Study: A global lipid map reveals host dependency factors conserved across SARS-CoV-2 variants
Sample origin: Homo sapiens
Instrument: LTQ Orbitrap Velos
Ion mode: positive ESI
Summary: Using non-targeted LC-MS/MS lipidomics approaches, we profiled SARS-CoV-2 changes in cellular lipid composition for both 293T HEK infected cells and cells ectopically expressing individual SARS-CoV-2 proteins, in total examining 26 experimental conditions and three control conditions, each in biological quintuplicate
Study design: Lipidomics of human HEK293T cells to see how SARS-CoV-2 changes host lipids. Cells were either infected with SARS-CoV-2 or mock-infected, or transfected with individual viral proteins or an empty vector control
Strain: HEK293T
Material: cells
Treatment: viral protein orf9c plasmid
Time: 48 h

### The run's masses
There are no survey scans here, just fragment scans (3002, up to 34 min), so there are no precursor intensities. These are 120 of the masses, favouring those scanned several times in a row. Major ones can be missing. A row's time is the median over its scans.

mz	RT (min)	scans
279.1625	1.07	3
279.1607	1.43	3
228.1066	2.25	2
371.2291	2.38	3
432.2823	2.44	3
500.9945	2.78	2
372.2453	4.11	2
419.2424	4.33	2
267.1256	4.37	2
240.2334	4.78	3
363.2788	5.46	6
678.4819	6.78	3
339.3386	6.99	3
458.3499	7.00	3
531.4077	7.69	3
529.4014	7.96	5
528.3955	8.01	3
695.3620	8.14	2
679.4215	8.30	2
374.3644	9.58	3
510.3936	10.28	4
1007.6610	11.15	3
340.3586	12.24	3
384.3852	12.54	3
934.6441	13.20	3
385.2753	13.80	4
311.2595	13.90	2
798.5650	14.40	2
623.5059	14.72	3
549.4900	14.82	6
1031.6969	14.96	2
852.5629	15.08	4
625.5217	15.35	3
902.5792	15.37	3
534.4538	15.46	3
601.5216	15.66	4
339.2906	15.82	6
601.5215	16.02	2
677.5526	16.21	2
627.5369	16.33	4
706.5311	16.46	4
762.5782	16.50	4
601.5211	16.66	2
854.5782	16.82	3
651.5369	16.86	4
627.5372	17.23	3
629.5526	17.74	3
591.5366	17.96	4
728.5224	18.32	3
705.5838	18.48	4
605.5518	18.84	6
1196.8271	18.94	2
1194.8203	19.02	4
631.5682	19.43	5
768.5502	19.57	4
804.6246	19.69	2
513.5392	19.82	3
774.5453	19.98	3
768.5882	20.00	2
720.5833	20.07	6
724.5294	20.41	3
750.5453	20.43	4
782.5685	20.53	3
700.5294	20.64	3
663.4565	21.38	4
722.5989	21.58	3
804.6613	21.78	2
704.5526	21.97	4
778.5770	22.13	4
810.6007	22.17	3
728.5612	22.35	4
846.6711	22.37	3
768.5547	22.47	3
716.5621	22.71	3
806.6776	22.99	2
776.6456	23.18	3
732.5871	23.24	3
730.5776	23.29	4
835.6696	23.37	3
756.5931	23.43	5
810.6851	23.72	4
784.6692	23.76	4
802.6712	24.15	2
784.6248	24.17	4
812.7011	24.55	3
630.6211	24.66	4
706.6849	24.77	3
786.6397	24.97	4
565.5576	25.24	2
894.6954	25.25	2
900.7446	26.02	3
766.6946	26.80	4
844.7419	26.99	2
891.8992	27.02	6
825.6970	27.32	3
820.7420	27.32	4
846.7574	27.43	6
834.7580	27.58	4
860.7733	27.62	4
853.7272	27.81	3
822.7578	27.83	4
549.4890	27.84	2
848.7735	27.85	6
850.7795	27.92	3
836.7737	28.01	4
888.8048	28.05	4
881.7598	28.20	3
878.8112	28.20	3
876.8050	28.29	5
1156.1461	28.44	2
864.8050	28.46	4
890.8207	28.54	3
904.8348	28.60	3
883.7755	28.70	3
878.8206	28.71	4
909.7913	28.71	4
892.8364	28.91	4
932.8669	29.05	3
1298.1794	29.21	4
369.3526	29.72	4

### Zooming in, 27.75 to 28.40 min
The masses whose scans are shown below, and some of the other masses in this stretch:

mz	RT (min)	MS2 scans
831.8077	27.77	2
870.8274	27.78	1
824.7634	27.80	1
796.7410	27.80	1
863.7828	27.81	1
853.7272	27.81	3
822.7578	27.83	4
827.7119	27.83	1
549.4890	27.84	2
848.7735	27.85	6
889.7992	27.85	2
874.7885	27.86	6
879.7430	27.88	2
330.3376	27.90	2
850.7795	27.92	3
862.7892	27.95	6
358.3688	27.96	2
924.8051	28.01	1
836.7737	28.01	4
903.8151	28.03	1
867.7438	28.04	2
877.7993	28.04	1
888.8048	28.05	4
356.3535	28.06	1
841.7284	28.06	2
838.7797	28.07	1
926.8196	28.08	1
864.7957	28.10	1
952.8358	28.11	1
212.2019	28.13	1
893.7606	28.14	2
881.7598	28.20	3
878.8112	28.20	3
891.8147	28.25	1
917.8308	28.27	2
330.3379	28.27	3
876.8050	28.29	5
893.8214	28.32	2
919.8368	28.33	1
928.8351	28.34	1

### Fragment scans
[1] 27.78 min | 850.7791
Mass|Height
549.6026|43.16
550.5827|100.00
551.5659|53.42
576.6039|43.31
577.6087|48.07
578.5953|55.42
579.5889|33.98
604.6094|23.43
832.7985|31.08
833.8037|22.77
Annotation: Ion formula probably C53H102NO6+. What was isolated is the M+2 isotope of that ion.

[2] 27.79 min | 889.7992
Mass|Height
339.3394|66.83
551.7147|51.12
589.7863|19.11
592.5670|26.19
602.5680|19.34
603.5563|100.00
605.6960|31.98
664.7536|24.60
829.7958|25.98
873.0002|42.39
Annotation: Composition C55H105N2O6+; not identified further. Another ion of the same compound would help confirm this.

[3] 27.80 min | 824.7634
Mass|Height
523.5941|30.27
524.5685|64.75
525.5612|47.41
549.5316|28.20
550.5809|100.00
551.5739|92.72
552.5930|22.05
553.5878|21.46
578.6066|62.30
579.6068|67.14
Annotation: Ion formula probably C51H100NO6+. What was isolated is the M+2 isotope of that ion.

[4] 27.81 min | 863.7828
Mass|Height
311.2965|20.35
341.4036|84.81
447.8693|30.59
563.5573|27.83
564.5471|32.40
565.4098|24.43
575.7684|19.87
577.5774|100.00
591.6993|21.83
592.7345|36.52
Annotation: Ion formula probably C53H103N2O6+. Another ion of the same compound would help confirm this.

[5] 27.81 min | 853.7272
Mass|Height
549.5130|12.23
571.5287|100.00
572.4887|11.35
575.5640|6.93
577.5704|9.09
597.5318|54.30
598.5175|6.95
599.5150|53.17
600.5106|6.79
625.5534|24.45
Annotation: Composition C53H98NaO6+; not identified further. This scan alone may not settle the call.

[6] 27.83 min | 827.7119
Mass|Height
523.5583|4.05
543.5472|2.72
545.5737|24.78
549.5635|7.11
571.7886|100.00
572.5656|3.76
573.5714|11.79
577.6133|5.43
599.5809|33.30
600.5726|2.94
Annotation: Composition C51H96NaO6+; not identified further. This scan alone may not settle the call. Some main peaks are unassigned, so the spectrum may be mixed.

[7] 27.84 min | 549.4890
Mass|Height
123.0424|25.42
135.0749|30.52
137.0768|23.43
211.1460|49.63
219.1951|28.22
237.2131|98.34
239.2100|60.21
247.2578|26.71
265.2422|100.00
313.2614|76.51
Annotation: Composition C35H65O4+; not identified further. This scan alone may not settle the call. Some main peaks are unassigned, so the spectrum may be mixed.

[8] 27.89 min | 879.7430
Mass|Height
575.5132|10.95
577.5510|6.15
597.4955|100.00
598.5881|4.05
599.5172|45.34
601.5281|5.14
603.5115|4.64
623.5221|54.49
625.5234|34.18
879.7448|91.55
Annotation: Composition C55H100NaO6+; not identified further. This scan alone may not settle the call.

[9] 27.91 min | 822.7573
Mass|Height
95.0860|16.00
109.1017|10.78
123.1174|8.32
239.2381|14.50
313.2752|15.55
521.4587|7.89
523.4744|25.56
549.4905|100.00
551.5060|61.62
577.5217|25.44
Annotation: Level 3: TG 48:1 | C51H96O6 | [M+NH4]+. Only the total of carbons and double bonds is known.
Peak assignments: m/z 577.5217 C37H69O4+; m/z 551.5060 C35H67O4+; m/z 549.4905 C35H65O4+; m/z 523.4744 C33H63O4+; m/z 521.4587 C33H61O4+; m/z 313.2752 C19H37O3+; m/z 239.2381 C16H31O+; m/z 123.1174 C9H15+; m/z 109.1017 C8H13+; m/z 95.0860 C7H11+

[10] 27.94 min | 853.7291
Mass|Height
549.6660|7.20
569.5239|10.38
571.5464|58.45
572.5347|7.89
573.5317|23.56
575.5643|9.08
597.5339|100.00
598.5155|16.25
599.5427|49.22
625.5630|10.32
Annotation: Composition C53H98NaO6+; not identified further. This scan alone may not settle the call.

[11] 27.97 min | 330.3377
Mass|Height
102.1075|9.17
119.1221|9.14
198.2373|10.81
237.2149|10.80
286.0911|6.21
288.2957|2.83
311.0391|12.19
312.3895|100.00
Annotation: Ion formula probably C20H44NO2+. Some main peaks are unassigned, so the spectrum may be mixed.

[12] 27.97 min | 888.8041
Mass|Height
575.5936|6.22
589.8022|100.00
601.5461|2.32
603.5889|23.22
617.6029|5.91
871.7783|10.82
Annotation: Ion formula probably C56H106NO6+.

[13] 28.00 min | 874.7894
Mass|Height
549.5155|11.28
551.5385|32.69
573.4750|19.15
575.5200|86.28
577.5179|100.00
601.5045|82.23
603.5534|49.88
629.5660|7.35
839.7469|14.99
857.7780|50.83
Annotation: Ion formula probably C55H104NO6+.

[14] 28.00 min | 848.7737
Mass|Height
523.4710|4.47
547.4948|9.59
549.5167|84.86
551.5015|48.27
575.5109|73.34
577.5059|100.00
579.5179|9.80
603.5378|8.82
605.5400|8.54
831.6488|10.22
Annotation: Composition C53H102NO6+; not identified further.

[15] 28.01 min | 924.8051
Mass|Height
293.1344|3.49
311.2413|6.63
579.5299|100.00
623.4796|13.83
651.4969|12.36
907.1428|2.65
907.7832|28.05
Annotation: Ion formula probably C59H106NO6+. This scan alone may not settle the call.

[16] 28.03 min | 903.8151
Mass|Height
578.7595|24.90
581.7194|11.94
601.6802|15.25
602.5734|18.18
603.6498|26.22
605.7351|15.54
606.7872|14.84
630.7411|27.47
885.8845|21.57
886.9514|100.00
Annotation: Ion formula probably C56H107N2O6+. Another ion of the same compound would help confirm this.

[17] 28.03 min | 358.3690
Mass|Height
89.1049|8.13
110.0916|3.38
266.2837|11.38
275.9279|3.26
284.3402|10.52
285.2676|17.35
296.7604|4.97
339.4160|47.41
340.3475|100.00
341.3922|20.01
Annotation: Ion formula probably C22H48NO2+. Some main peaks are unassigned, so the spectrum may be mixed.

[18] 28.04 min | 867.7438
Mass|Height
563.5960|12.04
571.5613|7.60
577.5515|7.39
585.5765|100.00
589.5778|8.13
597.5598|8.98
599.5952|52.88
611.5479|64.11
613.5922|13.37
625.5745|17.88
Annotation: Composition C54H100NaO6+; not identified further. This scan alone may not settle the call.

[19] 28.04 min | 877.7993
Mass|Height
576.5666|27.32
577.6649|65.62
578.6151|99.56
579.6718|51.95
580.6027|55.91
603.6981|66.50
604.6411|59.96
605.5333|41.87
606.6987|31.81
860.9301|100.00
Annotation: Ion formula probably C54H105N2O6+. This scan alone may not settle the call.

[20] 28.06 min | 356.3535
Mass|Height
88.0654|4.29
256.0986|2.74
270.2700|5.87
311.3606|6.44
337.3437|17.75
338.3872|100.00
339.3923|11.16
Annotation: Composition C22H46NO2+; not identified further. Some main peaks are unassigned, so the spectrum may be mixed.

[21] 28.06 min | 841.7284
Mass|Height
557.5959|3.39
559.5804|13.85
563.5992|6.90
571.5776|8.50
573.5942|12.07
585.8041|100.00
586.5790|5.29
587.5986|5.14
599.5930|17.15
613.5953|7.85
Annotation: Composition C52H98NaO6+; not identified further. This scan alone may not settle the call. Some main peaks are unassigned, so the spectrum may be mixed.

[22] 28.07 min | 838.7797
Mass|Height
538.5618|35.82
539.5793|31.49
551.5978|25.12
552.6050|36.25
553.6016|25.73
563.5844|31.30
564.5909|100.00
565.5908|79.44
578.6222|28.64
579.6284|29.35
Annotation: Ion formula probably C52H102NO6+. What was isolated is the M+2 isotope of that ion.

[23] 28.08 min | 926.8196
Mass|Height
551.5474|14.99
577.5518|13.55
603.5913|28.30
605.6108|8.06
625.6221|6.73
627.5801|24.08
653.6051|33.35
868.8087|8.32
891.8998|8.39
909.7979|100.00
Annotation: Composition C59H108NO6+; not identified further. This scan alone may not settle the call. (p = 0.92).
Peak assignments: m/z 909.7979 C59H105O6+ (NH3 lost)

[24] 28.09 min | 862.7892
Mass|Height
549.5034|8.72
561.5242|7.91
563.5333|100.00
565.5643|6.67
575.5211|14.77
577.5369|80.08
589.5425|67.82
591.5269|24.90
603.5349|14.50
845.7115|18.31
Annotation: Ion formula probably C54H104NO6+.

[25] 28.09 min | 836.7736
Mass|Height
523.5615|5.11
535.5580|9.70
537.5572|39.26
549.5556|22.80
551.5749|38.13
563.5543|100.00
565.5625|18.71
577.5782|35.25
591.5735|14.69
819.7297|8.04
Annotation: Ion formula probably C52H102NO6+. This scan alone may not settle the call.

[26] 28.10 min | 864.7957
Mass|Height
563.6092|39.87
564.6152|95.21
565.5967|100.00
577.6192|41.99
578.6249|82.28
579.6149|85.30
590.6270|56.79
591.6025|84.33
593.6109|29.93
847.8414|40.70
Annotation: Ion formula probably C54H104NO6+. What was isolated is the M+2 isotope of that ion.

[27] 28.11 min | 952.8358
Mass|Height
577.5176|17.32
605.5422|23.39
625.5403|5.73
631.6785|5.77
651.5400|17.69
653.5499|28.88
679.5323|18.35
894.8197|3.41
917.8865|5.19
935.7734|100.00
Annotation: Composition C61H110NO6+; not identified further. This scan alone may not settle the call. Some main peaks are unassigned, so the spectrum may be mixed.

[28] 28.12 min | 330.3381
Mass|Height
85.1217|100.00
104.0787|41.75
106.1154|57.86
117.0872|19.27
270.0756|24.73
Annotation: Composition C20H44NO2+; not identified further. Some main peaks are unassigned, so the spectrum may be mixed.

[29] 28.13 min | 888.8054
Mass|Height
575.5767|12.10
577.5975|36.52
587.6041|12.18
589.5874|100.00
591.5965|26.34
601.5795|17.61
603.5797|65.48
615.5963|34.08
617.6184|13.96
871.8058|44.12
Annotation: Ion formula probably C56H106NO6+.

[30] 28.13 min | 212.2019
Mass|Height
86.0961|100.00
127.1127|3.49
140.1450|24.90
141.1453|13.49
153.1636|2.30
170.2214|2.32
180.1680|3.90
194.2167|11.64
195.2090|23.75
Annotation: Likely formula C13H25NO ([M+H]+, ion C13H26NO+). (p = 0.72).
Peak assignments: m/z 86.0961 C5H12N+

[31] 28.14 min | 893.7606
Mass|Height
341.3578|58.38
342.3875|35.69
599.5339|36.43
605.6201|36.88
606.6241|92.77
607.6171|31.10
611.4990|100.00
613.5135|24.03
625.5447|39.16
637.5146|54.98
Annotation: Ion formula probably C56H102NaO6+. This scan alone may not settle the call.

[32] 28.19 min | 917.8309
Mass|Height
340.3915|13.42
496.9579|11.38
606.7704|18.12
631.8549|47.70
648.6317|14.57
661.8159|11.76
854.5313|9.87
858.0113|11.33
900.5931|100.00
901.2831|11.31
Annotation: Ion formula probably C57H109N2O6+. Another ion of the same compound would help confirm this.

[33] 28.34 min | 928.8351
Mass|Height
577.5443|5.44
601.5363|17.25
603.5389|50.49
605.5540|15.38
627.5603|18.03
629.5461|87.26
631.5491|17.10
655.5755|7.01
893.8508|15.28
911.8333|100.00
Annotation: Composition C59H110NO6+; not identified further. (p = 0.98). Likely class: Glycerolipids. This scan alone may not settle the call.
Peak assignments: m/z 911.8333 C59H109NO5+•; m/z 627.5603 C38H75O6+; m/z 605.5540 C39H73O4+; m/z 603.5389 C39H71O4+

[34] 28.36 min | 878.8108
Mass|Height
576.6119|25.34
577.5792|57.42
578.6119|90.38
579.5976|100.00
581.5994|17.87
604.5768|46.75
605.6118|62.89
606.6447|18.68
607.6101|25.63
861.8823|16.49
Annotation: Ion formula probably C55H106NO6+. What was isolated is the M+2 isotope of that ion.

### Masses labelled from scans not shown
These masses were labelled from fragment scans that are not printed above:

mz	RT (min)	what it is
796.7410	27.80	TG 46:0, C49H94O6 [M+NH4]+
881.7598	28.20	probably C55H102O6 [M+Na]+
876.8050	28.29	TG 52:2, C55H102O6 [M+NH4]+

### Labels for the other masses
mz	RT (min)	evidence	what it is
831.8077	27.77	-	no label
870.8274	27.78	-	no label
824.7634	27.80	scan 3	perhaps an isotope peak of C51H100NO6+
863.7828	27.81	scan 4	tentatively C53H103N2O6+
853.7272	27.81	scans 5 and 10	probably C53H98NaO6+
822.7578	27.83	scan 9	TG 48:1, C51H96O6 [M+NH4]+
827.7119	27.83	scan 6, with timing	probably [M+Na]+ of the molecule that gives 822.7578 (TG 48:1)
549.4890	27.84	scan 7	probably C35H65O4+ (the spectrum may be mixed)
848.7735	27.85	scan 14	probably C53H102NO6+
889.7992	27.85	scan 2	probably C55H105N2O6+
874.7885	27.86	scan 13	tentatively C55H104NO6+
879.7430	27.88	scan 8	probably C55H100NaO6+
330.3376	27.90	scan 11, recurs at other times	tentatively C20H44NO2+ (the spectrum may be mixed) (perhaps background, or a peak's tail)
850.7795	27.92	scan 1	perhaps an isotope peak of C53H102NO6+
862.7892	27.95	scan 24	tentatively C54H104NO6+
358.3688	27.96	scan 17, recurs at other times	tentatively C22H48NO2+ (the spectrum may be mixed) (perhaps background, or a peak's tail)
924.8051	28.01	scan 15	tentatively C59H106NO6+
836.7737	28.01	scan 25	tentatively C52H102NO6+
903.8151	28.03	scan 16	tentatively C56H107N2O6+
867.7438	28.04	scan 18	probably C54H100NaO6+
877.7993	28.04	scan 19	tentatively C54H105N2O6+
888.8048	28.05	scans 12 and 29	tentatively C56H106NO6+
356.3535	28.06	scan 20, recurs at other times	probably C22H46NO2+ (the spectrum may be mixed) (perhaps background, or a peak's tail)
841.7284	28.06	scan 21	probably C52H98NaO6+ (the spectrum may be mixed)
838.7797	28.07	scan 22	perhaps an isotope peak of C52H102NO6+
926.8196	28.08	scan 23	probably C59H108NO6+
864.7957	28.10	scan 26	perhaps an isotope peak of C54H104NO6+
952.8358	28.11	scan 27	probably C61H110NO6+ (the spectrum may be mixed)
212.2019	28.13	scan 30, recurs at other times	probably C13H25NO [M+H]+ (perhaps background, or a peak's tail)
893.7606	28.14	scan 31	tentatively C56H102NaO6+
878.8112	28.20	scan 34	perhaps an isotope peak of C55H106NO6+
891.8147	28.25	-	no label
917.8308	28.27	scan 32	tentatively C57H109N2O6+
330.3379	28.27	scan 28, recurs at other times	probably C20H44NO2+ (the spectrum may be mixed) (perhaps background, or a peak's tail)
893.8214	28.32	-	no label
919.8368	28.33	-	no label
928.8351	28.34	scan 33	probably C59H110NO6+

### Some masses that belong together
- At 27.83 min, 2 masses probably come from one molecule, TG 48:1 (C51H96O6): 822.7578 [M+NH4]+ and 827.7119 [M+Na]+.